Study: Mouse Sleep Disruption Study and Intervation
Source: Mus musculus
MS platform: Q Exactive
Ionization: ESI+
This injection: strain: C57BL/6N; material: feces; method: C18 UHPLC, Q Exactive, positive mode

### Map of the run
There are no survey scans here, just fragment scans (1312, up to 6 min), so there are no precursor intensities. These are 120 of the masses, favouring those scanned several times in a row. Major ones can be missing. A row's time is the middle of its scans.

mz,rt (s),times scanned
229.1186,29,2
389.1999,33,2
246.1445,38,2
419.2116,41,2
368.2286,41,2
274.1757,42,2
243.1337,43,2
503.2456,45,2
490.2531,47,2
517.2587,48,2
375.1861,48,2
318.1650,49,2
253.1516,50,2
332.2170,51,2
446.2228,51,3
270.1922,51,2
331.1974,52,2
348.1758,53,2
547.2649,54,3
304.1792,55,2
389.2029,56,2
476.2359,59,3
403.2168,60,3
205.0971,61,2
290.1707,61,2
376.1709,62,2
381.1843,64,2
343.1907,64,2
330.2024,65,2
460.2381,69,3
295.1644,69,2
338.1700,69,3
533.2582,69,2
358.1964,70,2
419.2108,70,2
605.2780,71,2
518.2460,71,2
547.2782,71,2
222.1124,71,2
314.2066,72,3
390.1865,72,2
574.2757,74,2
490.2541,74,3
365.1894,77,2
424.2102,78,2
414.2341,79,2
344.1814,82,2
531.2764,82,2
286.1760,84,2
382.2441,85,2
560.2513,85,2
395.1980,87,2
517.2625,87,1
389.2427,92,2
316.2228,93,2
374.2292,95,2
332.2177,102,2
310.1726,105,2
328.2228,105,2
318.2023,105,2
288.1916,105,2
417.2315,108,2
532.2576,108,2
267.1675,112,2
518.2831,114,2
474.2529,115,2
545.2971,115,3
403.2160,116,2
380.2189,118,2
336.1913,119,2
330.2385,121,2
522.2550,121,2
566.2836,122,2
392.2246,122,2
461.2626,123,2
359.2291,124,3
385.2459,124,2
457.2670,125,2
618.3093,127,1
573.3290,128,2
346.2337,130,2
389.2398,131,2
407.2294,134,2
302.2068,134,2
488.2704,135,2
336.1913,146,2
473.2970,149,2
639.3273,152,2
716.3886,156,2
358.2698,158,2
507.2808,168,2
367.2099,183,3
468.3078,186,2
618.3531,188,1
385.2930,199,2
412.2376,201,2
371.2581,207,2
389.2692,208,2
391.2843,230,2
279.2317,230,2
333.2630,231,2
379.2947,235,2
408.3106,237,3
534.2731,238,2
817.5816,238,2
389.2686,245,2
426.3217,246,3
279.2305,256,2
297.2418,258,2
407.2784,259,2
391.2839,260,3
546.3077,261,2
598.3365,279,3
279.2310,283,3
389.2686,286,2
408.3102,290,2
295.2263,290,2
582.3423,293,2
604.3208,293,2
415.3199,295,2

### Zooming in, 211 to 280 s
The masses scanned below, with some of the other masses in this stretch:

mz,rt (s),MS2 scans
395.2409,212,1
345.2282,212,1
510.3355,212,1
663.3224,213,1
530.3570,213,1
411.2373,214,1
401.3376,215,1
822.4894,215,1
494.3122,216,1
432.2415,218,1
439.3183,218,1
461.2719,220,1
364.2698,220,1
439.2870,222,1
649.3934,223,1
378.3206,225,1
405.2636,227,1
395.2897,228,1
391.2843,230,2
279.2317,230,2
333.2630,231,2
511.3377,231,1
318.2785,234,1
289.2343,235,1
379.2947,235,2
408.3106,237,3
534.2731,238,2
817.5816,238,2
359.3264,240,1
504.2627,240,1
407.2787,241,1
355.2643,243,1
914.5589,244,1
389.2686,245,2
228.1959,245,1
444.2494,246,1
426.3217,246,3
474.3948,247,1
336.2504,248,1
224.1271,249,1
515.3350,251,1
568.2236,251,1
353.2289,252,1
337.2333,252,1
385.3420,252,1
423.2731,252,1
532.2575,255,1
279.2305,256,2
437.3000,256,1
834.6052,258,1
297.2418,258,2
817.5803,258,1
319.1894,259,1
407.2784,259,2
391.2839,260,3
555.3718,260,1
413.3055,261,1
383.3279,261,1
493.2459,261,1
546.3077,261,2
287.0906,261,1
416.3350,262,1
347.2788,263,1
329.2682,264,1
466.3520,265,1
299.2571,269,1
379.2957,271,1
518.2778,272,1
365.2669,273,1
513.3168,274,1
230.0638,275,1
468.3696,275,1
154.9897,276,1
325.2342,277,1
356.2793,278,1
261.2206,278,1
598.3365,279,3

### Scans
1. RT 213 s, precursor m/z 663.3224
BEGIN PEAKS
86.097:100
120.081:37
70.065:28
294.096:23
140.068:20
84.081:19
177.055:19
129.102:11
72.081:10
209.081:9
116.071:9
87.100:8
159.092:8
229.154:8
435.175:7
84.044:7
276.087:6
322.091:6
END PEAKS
Small ions: 159.092 C10H11N2+, 116.071 C5H10NO2+, 86.097 C5H12N+, 84.081 C5H10N+, 84.044 C4H6NO+, 72.081 C4H10N+, 70.065 C4H8N+. Often a marker: 86.097 (leucine or isoleucine immonium), 84.081 (lysine or pipecolate immonium), 70.065 (proline immonium); isomers are possible.

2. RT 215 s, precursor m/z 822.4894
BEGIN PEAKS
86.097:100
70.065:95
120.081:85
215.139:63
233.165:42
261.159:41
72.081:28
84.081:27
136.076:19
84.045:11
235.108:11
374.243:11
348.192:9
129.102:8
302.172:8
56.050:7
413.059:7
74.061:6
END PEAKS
Small ions: 136.076 C8H10NO+, 86.097 C5H12N+, 84.081 C5H10N+, 84.045 C4H6NO+, 74.061 C3H8NO+, 72.081 C4H10N+, 70.065 C4H8N+, 56.050 C3H6N+. Often a marker: 136.076 (tyrosine immonium), 86.097 (leucine or isoleucine immonium), 84.081 (lysine or pipecolate immonium); isomers are possible.

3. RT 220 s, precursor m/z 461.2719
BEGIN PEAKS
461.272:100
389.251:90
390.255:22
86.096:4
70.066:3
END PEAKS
Tentatively CCCCCCOCCOCCOCCOCCOCCOCCOCCC(=O)O or a related isomer (C21H42O9, [M+Na]+). Estimated probability 0.51.
Possible structures for C21H42O9 [M+Na]+ (probability):
- 0.38 CCCCCCOCCOCCOCCOCCOCCOCCOCCC(=O)O
- 0.17 CC(O)COC(C)COC(C)COC(C)COC(C)COC(C)COCCC(=O)O
- 0.03 CC(O)COC(C)COC(C)COC(C)COC(C)COC(C)COC(C)C(=O)O (in silico)
- 0.42 something else

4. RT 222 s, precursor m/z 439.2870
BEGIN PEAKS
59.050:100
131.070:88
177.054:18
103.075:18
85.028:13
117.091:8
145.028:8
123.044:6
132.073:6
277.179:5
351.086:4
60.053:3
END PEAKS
Comes out with scan 3, and together they fit one molecule, C21H42O9, as [M+Na]+ there and [M+H]+ here. The ion is then C21H43O9+.
Peak assignments:
- 59.050 C3H7O+
- 85.028 C4H5O2+
- 103.075 C5H11O2+
- 117.091 C6H13O2+
- 123.044 C7H7O2+
- 131.070 C6H11O3+
- 145.028 C9H5O2+
- 177.054 C10H9O3+
Possible structures for C21H42O9 [M+H]+ (probability):
- 0.15 CC(O)COC(C)COC(C)COC(C)COC(C)COC(C)COC(C)C(=O)O (in silico)
- 0.09 CC(O)COC(C)COC(C)COC(C)COC(C)COC(C)COCCC(=O)O
- 0.76 something else

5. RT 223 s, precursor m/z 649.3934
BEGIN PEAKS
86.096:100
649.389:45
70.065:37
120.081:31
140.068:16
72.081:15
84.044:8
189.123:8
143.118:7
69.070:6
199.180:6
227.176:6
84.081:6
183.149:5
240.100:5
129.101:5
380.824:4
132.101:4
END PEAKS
Small ions: 86.096 C5H12N+, 84.081 C5H10N+, 84.044 C4H6NO+, 72.081 C4H10N+, 70.065 C4H8N+, 69.070 C5H9+. Often a marker: 86.096 (leucine or isoleucine immonium), 70.065 (proline immonium); isomers are possible.

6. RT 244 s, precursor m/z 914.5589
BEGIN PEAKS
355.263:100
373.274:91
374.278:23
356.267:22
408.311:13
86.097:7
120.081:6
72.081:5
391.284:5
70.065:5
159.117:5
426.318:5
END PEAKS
Small ions: 86.097 C5H12N+, 72.081 C4H10N+.

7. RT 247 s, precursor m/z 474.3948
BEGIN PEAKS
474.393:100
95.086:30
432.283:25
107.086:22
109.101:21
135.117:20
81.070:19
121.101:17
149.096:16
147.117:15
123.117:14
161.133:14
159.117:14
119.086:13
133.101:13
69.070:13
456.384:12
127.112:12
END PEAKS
The ion is C30H52NO3+. Estimated probability 1.00.
Peak assignments:
- 69.070 C5H9+
- 81.070 C6H9+
- 95.086 C7H11+
- 107.086 C8H11+
- 109.101 C8H13+
- 119.086 C9H11+
- 121.101 C9H13+
- 123.117 C9H15+
- 127.112 C8H15O+
- 133.101 C10H13+
- 135.117 C10H15+
- 147.117 C11H15+
- 149.096 C10H13O+
- 159.117 C12H15+
- 161.133 C12H17+
- 456.384 C30H50NO2+ (H2O lost)
- 474.393 C30H52NO3+ precursor

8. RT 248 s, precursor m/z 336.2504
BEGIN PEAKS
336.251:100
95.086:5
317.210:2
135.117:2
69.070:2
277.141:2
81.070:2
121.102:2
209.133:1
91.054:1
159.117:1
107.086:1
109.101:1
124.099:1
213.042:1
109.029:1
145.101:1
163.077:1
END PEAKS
The ion is C18H35NNaO3+. Another ion of the same compound would help confirm this. Estimated probability 0.97.
Peak assignments:
- 69.070 C5H9+
- 81.070 C6H9+
- 91.054 C7H7+
- 95.086 C7H11+
- 107.086 C8H11+
- 109.029 C6H5O2+
- 109.101 C8H13+
- 121.102 C9H13+
- 135.117 C10H15+
- 145.101 C11H13+
- 159.117 C12H15+
- 336.251 C18H35NNaO3+ precursor

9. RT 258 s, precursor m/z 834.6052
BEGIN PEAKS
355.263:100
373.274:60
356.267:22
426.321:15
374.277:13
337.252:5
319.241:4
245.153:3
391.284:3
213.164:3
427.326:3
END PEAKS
The ion is C48H84NO10+. Estimated probability 0.95.
Peak assignments:
- 337.252 C24H33O+
- 355.263 C24H35O2+
- 373.274 C24H37O3+
- 426.321 C24H44NO5+

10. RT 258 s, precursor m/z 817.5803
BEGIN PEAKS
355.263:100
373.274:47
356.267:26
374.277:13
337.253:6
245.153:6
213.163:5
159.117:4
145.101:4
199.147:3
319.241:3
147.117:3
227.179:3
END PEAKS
The ion is C48H81O10+. Estimated probability 1.00.
Peak assignments:
- 159.117 C12H15+
- 213.163 C16H21+
- 245.153 C16H21O2+
- 337.253 C24H33O+
- 355.263 C24H35O2+
- 373.274 C24H37O3+

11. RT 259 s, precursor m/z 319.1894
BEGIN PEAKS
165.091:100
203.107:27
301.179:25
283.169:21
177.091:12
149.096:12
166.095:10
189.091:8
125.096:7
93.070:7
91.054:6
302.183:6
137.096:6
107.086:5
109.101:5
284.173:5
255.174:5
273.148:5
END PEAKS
The ion is C19H27O4+. Estimated probability 1.00.
Peak assignments:
- 91.054 C7H7+
- 93.070 C7H9+
- 107.086 C8H11+
- 109.101 C8H13+
- 125.096 C8H13O+
- 137.096 C9H13O+
- 149.096 C10H13O+
- 165.091 C10H13O2+
- 177.091 C11H13O2+
- 189.091 C12H13O2+
- 203.107 C13H15O2+
- 255.174 C18H23O+ (CH2O2 + H2O lost)
- 273.148 C17H21O3+ (C2H6O lost)
- 283.169 C19H23O2+ (2 H2O lost)
- 301.179 C19H25O3+ (H2O lost)

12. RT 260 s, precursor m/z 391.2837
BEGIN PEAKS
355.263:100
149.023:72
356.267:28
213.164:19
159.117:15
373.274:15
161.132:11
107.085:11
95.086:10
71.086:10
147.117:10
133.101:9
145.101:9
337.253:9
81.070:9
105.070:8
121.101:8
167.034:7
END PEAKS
The ion is C24H39O4+. Estimated probability 1.00. Class: Steroids and steroid derivatives.
Peak assignments:
- 71.086 C5H11+
- 81.070 C6H9+
- 95.086 C7H11+
- 105.070 C8H9+
- 107.085 C8H11+
- 121.101 C9H13+
- 133.101 C10H13+
- 145.101 C11H13+
- 147.117 C11H15+
- 149.023 C8H5O3+
- 159.117 C12H15+
- 161.132 C12H17+
- 167.034 C8H7O4+
- 213.164 C16H21+
- 337.253 C24H33O+ (3 H2O lost)
- 355.263 C24H35O2+ (2 H2O lost)
- 373.274 C24H37O3+ (H2O lost)

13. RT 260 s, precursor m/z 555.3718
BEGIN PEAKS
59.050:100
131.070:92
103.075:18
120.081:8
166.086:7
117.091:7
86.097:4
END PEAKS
Level 3: related to the [M+H]+ ion of PPG (9), CC(O)COC(C)COC(C)COC(C)COC(C)COC(C)COC(C)COC(C)COC(C)CO, with +O -H2 (+13.9793 Da). Ion C27H55O11+, neutral C27H54O11. Likely change: CH2 oxidized to a carbonyl. The link is tentative.
Peak assignments:
- 59.050 C3H7O+
- 117.091 C6H13O2+
- 131.070 C6H11O3+

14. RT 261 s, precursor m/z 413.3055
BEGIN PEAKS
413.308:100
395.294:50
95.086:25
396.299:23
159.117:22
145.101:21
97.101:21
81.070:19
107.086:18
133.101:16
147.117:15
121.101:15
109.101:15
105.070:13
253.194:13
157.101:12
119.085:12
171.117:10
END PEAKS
The ion is C27H41O3+. Estimated probability 1.00.
Peak assignments:
- 81.070 C6H9+
- 95.086 C7H11+
- 97.101 C7H13+
- 105.070 C8H9+
- 107.086 C8H11+
- 109.101 C8H13+
- 119.085 C9H11+
- 121.101 C9H13+
- 133.101 C10H13+
- 145.101 C11H13+
- 147.117 C11H15+
- 157.101 C12H13+
- 159.117 C12H15+
- 171.117 C13H15+
- 253.194 C19H25+
- 395.294 C27H39O2+ (H2O lost)
- 413.308 C27H41O3+ precursor

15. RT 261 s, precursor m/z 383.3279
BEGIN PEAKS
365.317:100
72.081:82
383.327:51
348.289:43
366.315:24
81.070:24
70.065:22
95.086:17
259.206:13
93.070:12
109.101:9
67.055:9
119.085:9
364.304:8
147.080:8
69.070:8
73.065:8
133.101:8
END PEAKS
C22H43N2O3+; most likely C22H42N2O3 as [M+H]+. No structure assigned. Estimated probability 0.96.
Peak assignments:
- 67.055 C5H7+
- 69.070 C5H9+
- 70.065 C4H8N+
- 72.081 C4H10N+
- 73.065 C4H9O+
- 81.070 C6H9+
- 93.070 C7H9+
- 95.086 C7H11+
- 109.101 C8H13+
- 119.085 C9H11+
- 133.101 C10H13+
- 147.080 C10H11O+
- 348.289 C22H38NO2+ (H2O + NH3 lost)
- 365.317 C22H41N2O2+ (H2O lost)
- 383.327 C22H43N2O3+ precursor

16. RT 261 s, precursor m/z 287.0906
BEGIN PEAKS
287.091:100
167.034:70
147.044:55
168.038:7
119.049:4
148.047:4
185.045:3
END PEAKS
[M+H]+ of Sakuranetin (C16H14O5); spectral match. COc1cc(O)c2c(c1)OC(c1ccc(O)cc1)CC2=O.
Peak assignments:
- 119.049 C8H7O+
- 147.044 C9H7O2+
- 167.034 C8H7O4+
- 287.091 C16H15O5+ precursor

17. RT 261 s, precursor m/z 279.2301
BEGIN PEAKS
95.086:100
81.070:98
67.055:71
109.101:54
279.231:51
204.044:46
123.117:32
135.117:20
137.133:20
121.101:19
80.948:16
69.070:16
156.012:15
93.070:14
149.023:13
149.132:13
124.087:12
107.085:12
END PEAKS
The ion is C18H31O2+. Estimated probability 1.00.
Peak assignments:
- 67.055 C5H7+
- 69.070 C5H9+
- 81.070 C6H9+
- 93.070 C7H9+
- 95.086 C7H11+
- 107.085 C8H11+
- 109.101 C8H13+
- 121.101 C9H13+
- 123.117 C9H15+
- 135.117 C10H15+
- 137.133 C10H17+
- 149.132 C11H17+
- 279.231 C18H31O2+ precursor

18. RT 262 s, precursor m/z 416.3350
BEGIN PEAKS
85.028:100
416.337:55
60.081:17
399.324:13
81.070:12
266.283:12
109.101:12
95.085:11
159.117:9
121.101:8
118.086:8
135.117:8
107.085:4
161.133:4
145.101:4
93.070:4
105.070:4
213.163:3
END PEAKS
acylcarnitine; CAR 16:0;O; C23H45NO5; [M+H]+.
Peak assignments:
- 60.081 C3H10N+
- 81.070 C6H9+
- 85.028 C4H5O2+
- 95.085 C7H11+
- 107.085 C8H11+
- 109.101 C8H13+
- 118.086 C5H12NO2+
- 121.101 C9H13+
- 135.117 C10H15+
- 159.117 C12H15+
- 161.133 C12H17+
- 266.283 C18H36N+
- 416.337 C23H46NO5+ precursor

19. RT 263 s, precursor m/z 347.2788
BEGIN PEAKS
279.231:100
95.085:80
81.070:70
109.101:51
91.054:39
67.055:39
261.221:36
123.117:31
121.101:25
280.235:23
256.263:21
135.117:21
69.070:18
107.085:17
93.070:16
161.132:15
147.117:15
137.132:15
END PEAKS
C19H39O5+; most likely C19H38O5 as [M+H]+. No structure assigned. Estimated probability 0.98.
Peak assignments:
- 67.055 C5H7+
- 69.070 C5H9+
- 81.070 C6H9+
- 91.054 C7H7+
- 93.070 C7H9+
- 95.085 C7H11+
- 107.085 C8H11+
- 109.101 C8H13+
- 121.101 C9H13+
- 123.117 C9H15+
- 135.117 C10H15+
- 137.132 C10H17+
- 147.117 C11H15+
- 161.132 C12H17+
- 261.221 C18H29O+
- 279.231 C18H31O2+
Possible structures for C19H38O5 [M+H]+ (probability):
- 0.04 methyl 9,10,18-trihydroxyoctadecanoate, COC(=O)CCCCCCCC(O)C(O)CCCCCCCCO
- 0.04 9,18-dihydroxy-10-methoxyoctadecanoic acid, COC(CCCCCCCCO)C(O)CCCCCCCC(=O)O
- 0.04 10,18-dihydroxy-9-methoxyoctadecanoic acid, COC(CCCCCCCC(=O)O)C(O)CCCCCCCCO
- 0.88 something else

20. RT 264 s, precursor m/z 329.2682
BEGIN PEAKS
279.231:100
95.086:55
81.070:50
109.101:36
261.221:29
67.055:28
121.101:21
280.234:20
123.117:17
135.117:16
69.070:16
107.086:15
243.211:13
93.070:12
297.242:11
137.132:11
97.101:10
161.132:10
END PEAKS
Appears at about the same time as scan 19, and together they fit one molecule, C19H38O5, as [M+H]+ there and [M+H-H2O]+ here. The ion is then C19H37O4+.
Peak assignments:
- 67.055 C5H7+
- 69.070 C5H9+
- 81.070 C6H9+
- 93.070 C7H9+
- 95.086 C7H11+
- 97.101 C7H13+
- 107.086 C8H11+
- 109.101 C8H13+
- 121.101 C9H13+
- 123.117 C9H15+
- 135.117 C10H15+
- 137.132 C10H17+
- 161.132 C12H17+
- 279.231 C18H31O2+
- 297.242 C18H33O3+ (CH4O lost)

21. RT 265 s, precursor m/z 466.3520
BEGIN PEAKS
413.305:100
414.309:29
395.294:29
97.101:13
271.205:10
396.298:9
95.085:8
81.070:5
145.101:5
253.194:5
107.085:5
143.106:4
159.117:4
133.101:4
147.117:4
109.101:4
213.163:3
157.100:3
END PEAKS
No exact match. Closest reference: ChenoDeoxyCholic acid, CC(CCC(=O)O)C1CCC2C3C(O)CC4CC(O)CCC4(C)C3CCC12C ([M+NH4]+ 410.3265), shifted by +56.0262 (+C3H4O). That gives C27H44O5 ([M+NH4]+). The link is tentative.
Peak assignments:
- 81.070 C6H9+
- 95.085 C7H11+
- 107.085 C8H11+
- 109.101 C8H13+
- 133.101 C10H13+
- 145.101 C11H13+
- 147.117 C11H15+
- 159.117 C12H15+
- 395.294 C27H39O2+
- 413.305 C27H41O3+ (2 H2O + NH3 lost)

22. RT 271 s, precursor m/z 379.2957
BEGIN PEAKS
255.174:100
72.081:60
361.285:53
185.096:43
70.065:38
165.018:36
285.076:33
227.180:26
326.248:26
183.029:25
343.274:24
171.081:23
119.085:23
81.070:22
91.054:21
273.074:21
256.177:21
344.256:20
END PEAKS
C22H39N2O3+; most likely C22H38N2O3 as [M+H]+. No structure assigned. Estimated probability 0.86.
Peak assignments:
- 70.065 C4H8N+
- 72.081 C4H10N+
- 81.070 C6H9+
- 91.054 C7H7+
- 119.085 C9H11+
- 171.081 C12H11O+
- 185.096 C13H13O+
- 326.248 C22H32NO+ (2 H2O + NH3 lost)
- 343.274 C22H35N2O+ (2 H2O lost)
- 361.285 C22H37N2O2+ (H2O lost)

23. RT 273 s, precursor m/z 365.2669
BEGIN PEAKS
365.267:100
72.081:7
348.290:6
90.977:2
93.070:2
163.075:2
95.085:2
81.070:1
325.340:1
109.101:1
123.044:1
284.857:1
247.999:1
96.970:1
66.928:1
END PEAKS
Tentative composition C22H37O4+. This scan alone may not settle the call.

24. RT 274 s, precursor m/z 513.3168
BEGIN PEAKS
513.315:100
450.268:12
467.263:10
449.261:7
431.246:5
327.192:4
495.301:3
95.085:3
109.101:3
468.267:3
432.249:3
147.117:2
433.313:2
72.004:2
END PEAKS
The ion is C29H46NaO6+. This scan alone may not settle the call.

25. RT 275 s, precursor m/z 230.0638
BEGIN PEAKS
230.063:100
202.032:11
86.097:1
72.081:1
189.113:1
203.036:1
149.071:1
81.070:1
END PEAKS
C13H12NOS+; most likely C13H11NOS as [M+H]+. No structure assigned. This scan alone may not settle the call. Estimated probability 0.78.
Peak assignments:
- 202.032 C11H8NOS+ (C2H4 lost)
- 230.063 C13H12NOS+ precursor
Possible structures for C13H11NOS [M+H]+ (probability):
- 0.16 CCN1C(=O)c2cccc3c(S)ccc1c23 (in silico)
- 0.84 something else

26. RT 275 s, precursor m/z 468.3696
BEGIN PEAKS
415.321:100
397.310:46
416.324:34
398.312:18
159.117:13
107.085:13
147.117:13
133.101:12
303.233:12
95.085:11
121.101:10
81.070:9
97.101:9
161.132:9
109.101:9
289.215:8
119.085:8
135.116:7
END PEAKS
Likely trihydroxycholestanoic acid, CC(CCCC(C)C1CCC2C3C(O)CC4CC(O)CCC4(C)C3CC(O)C12C)C(=O)O (C27H46O5, [M+NH4]+). Estimated probability 0.75.
Peak assignments:
- 81.070 C6H9+
- 95.085 C7H11+
- 97.101 C7H13+
- 107.085 C8H11+
- 109.101 C8H13+
- 119.085 C9H11+
- 121.101 C9H13+
- 133.101 C10H13+
- 135.116 C10H15+
- 147.117 C11H15+
- 159.117 C12H15+
- 161.132 C12H17+
- 397.310 C27H41O2+
- 415.321 C27H43O3+ (2 H2O + NH3 lost)
Possible structures for C27H46O5 [M+NH4]+ (probability):
- 0.75 trihydroxycholestanoic acid, CC(CCCC(C)C1CCC2C3C(O)CC4CC(O)CCC4(C)C3CC(O)C12C)C(=O)O
- 0.03 CC(CCCC(C)C1CC(O)C2C3C(O)CC4CC(O)CCC4(C)C3CCC12C)C(=O)O
- 0.22 something else

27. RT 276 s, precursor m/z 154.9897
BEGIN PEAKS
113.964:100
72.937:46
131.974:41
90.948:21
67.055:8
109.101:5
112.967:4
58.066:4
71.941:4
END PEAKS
Reads as inorganic or metal-containing ion. Estimated probability 0.80.

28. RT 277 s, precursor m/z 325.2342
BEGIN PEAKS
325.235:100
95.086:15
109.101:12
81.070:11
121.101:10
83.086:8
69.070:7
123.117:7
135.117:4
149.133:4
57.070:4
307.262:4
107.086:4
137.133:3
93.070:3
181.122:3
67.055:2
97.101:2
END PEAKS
Tentative composition C17H34NaO4+. Estimated probability 0.76.
Peak assignments:
- 57.070 C4H9+
- 67.055 C5H7+
- 69.070 C5H9+
- 81.070 C6H9+
- 83.086 C6H11+
- 93.070 C7H9+
- 95.086 C7H11+
- 97.101 C7H13+
- 107.086 C8H11+
- 109.101 C8H13+
- 121.101 C9H13+
- 123.117 C9H15+
- 135.117 C10H15+
- 137.133 C10H17+
- 149.133 C11H17+
- 325.235 C17H34NaO4+ precursor

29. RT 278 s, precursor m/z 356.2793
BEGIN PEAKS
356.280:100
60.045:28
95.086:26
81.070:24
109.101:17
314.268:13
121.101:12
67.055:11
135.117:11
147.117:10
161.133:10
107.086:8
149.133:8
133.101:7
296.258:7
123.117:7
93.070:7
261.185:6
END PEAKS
C20H38NO4+; most likely C20H37NO4 as [M+H]+. No structure assigned. Estimated probability 0.76.
Peak assignments:
- 60.045 C2H6NO+
- 67.055 C5H7+
- 81.070 C6H9+
- 93.070 C7H9+
- 95.086 C7H11+
- 107.086 C8H11+
- 109.101 C8H13+
- 121.101 C9H13+
- 123.117 C9H15+
- 133.101 C10H13+
- 135.117 C10H15+
- 147.117 C11H15+
- 149.133 C11H17+
- 161.133 C12H17+
- 261.185 C17H25O2+
- 296.258 C18H34NO2+ (C2H4O2 lost)
- 314.268 C18H36NO3+ (C2H2O lost)
- 356.280 C20H38NO4+ precursor

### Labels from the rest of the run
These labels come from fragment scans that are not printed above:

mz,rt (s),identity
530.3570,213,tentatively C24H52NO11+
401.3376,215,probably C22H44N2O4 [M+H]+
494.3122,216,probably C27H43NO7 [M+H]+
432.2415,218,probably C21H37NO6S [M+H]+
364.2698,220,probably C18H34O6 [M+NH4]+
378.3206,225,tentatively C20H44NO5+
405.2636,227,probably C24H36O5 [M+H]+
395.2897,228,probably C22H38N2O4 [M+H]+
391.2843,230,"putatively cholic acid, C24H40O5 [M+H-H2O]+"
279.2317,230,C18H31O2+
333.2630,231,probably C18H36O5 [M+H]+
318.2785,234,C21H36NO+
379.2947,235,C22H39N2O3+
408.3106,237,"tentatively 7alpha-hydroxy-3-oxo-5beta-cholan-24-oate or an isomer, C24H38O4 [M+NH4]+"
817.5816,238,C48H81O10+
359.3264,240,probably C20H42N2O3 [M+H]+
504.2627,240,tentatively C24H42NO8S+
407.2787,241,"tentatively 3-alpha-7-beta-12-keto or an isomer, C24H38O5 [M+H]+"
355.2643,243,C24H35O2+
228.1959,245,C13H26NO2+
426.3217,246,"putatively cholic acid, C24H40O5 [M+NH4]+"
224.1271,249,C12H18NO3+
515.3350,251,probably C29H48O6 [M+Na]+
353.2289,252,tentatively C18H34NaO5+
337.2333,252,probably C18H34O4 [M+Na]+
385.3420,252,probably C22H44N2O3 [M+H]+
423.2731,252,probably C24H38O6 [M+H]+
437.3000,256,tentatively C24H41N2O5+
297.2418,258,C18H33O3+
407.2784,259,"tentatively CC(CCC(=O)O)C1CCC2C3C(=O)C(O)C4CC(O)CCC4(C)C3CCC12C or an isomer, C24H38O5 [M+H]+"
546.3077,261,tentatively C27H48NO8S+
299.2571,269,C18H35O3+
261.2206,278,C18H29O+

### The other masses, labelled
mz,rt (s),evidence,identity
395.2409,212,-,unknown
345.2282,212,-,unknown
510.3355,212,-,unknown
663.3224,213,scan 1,unknown
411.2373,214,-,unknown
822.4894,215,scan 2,unknown
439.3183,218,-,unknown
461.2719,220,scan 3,"tentatively CCCCCCOCCOCCOCCOCCOCCOCCOCCC(=O)O or an isomer, C21H42O9 [M+Na]+, usually a lab contaminant"
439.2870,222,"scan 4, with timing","probably [M+H]+ of the molecule that gives 461.2719 (tentatively CCCCCCOCCOCCOCCOCCOCCOCCOCCC(=O)O or an isomer), usually a lab contaminant"
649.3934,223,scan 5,unknown
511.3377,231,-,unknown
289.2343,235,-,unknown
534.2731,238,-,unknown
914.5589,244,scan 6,unknown
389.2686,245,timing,probably [M+H-H2O]+ of the molecule that gives 407.2787 (tentatively 3-alpha-7-beta-12-keto or an isomer)
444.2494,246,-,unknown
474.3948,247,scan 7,C30H52NO3+
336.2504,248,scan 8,probably C18H35NNaO3+
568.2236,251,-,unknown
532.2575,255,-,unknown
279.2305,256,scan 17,C18H31O2+
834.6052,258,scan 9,C48H84NO10+
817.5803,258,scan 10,C48H81O10+
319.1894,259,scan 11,C19H27O4+
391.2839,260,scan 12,C24H39O4+
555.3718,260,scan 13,probably C27H54O11 [M+H]+
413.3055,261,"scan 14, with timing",probably [M+H-2H2O]+ of the molecule that gives 466.3520 (C27H44O5)
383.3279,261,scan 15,probably C22H42N2O3 [M+H]+
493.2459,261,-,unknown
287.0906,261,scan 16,"putatively Sakuranetin, C16H14O5 [M+H]+"
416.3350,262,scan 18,"CAR 16:0;O, C23H45NO5 [M+H]+"
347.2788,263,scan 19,probably C19H38O5 [M+H]+
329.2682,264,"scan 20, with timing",probably [M+H-H2O]+ of the molecule that gives 347.2788 (C19H38O5)
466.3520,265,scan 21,probably C27H44O5 [M+NH4]+
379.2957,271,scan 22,probably C22H38N2O3 [M+H]+
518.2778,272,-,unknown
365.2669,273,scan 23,tentatively C22H37O4+
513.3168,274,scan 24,probably C29H46NaO6+
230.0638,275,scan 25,probably C13H11NOS [M+H]+
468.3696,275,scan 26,"likely trihydroxycholestanoic acid, C27H46O5 [M+NH4]+"
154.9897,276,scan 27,probably an inorganic or metal-containing ion
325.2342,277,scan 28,tentatively C17H34NaO4+
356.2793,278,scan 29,probably C20H37NO4 [M+H]+
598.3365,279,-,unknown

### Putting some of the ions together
- At 220 s, 2 masses probably come from one molecule, tentatively CCCCCCOCCOCCOCCOCCOCCOCCOCCC(=O)O or an isomer (C21H42O9), usually a lab contaminant: 461.2719 [M+Na]+ and 439.2870 [M+H]+.
- At 241 s, 2 masses probably come from one molecule, tentatively 3-alpha-7-beta-12-keto or an isomer (C24H38O5): 407.2787 [M+H]+ and 389.2686 [M+H-H2O]+.
- At 263 s, 2 masses probably come from one molecule, C19H38O5: 347.2788 [M+H]+ and 329.2682 [M+H-H2O]+.
- At 265 s, 2 masses probably come from one molecule, C27H44O5: 466.3520 [M+NH4]+ and 413.3055 [M+H-2H2O]+.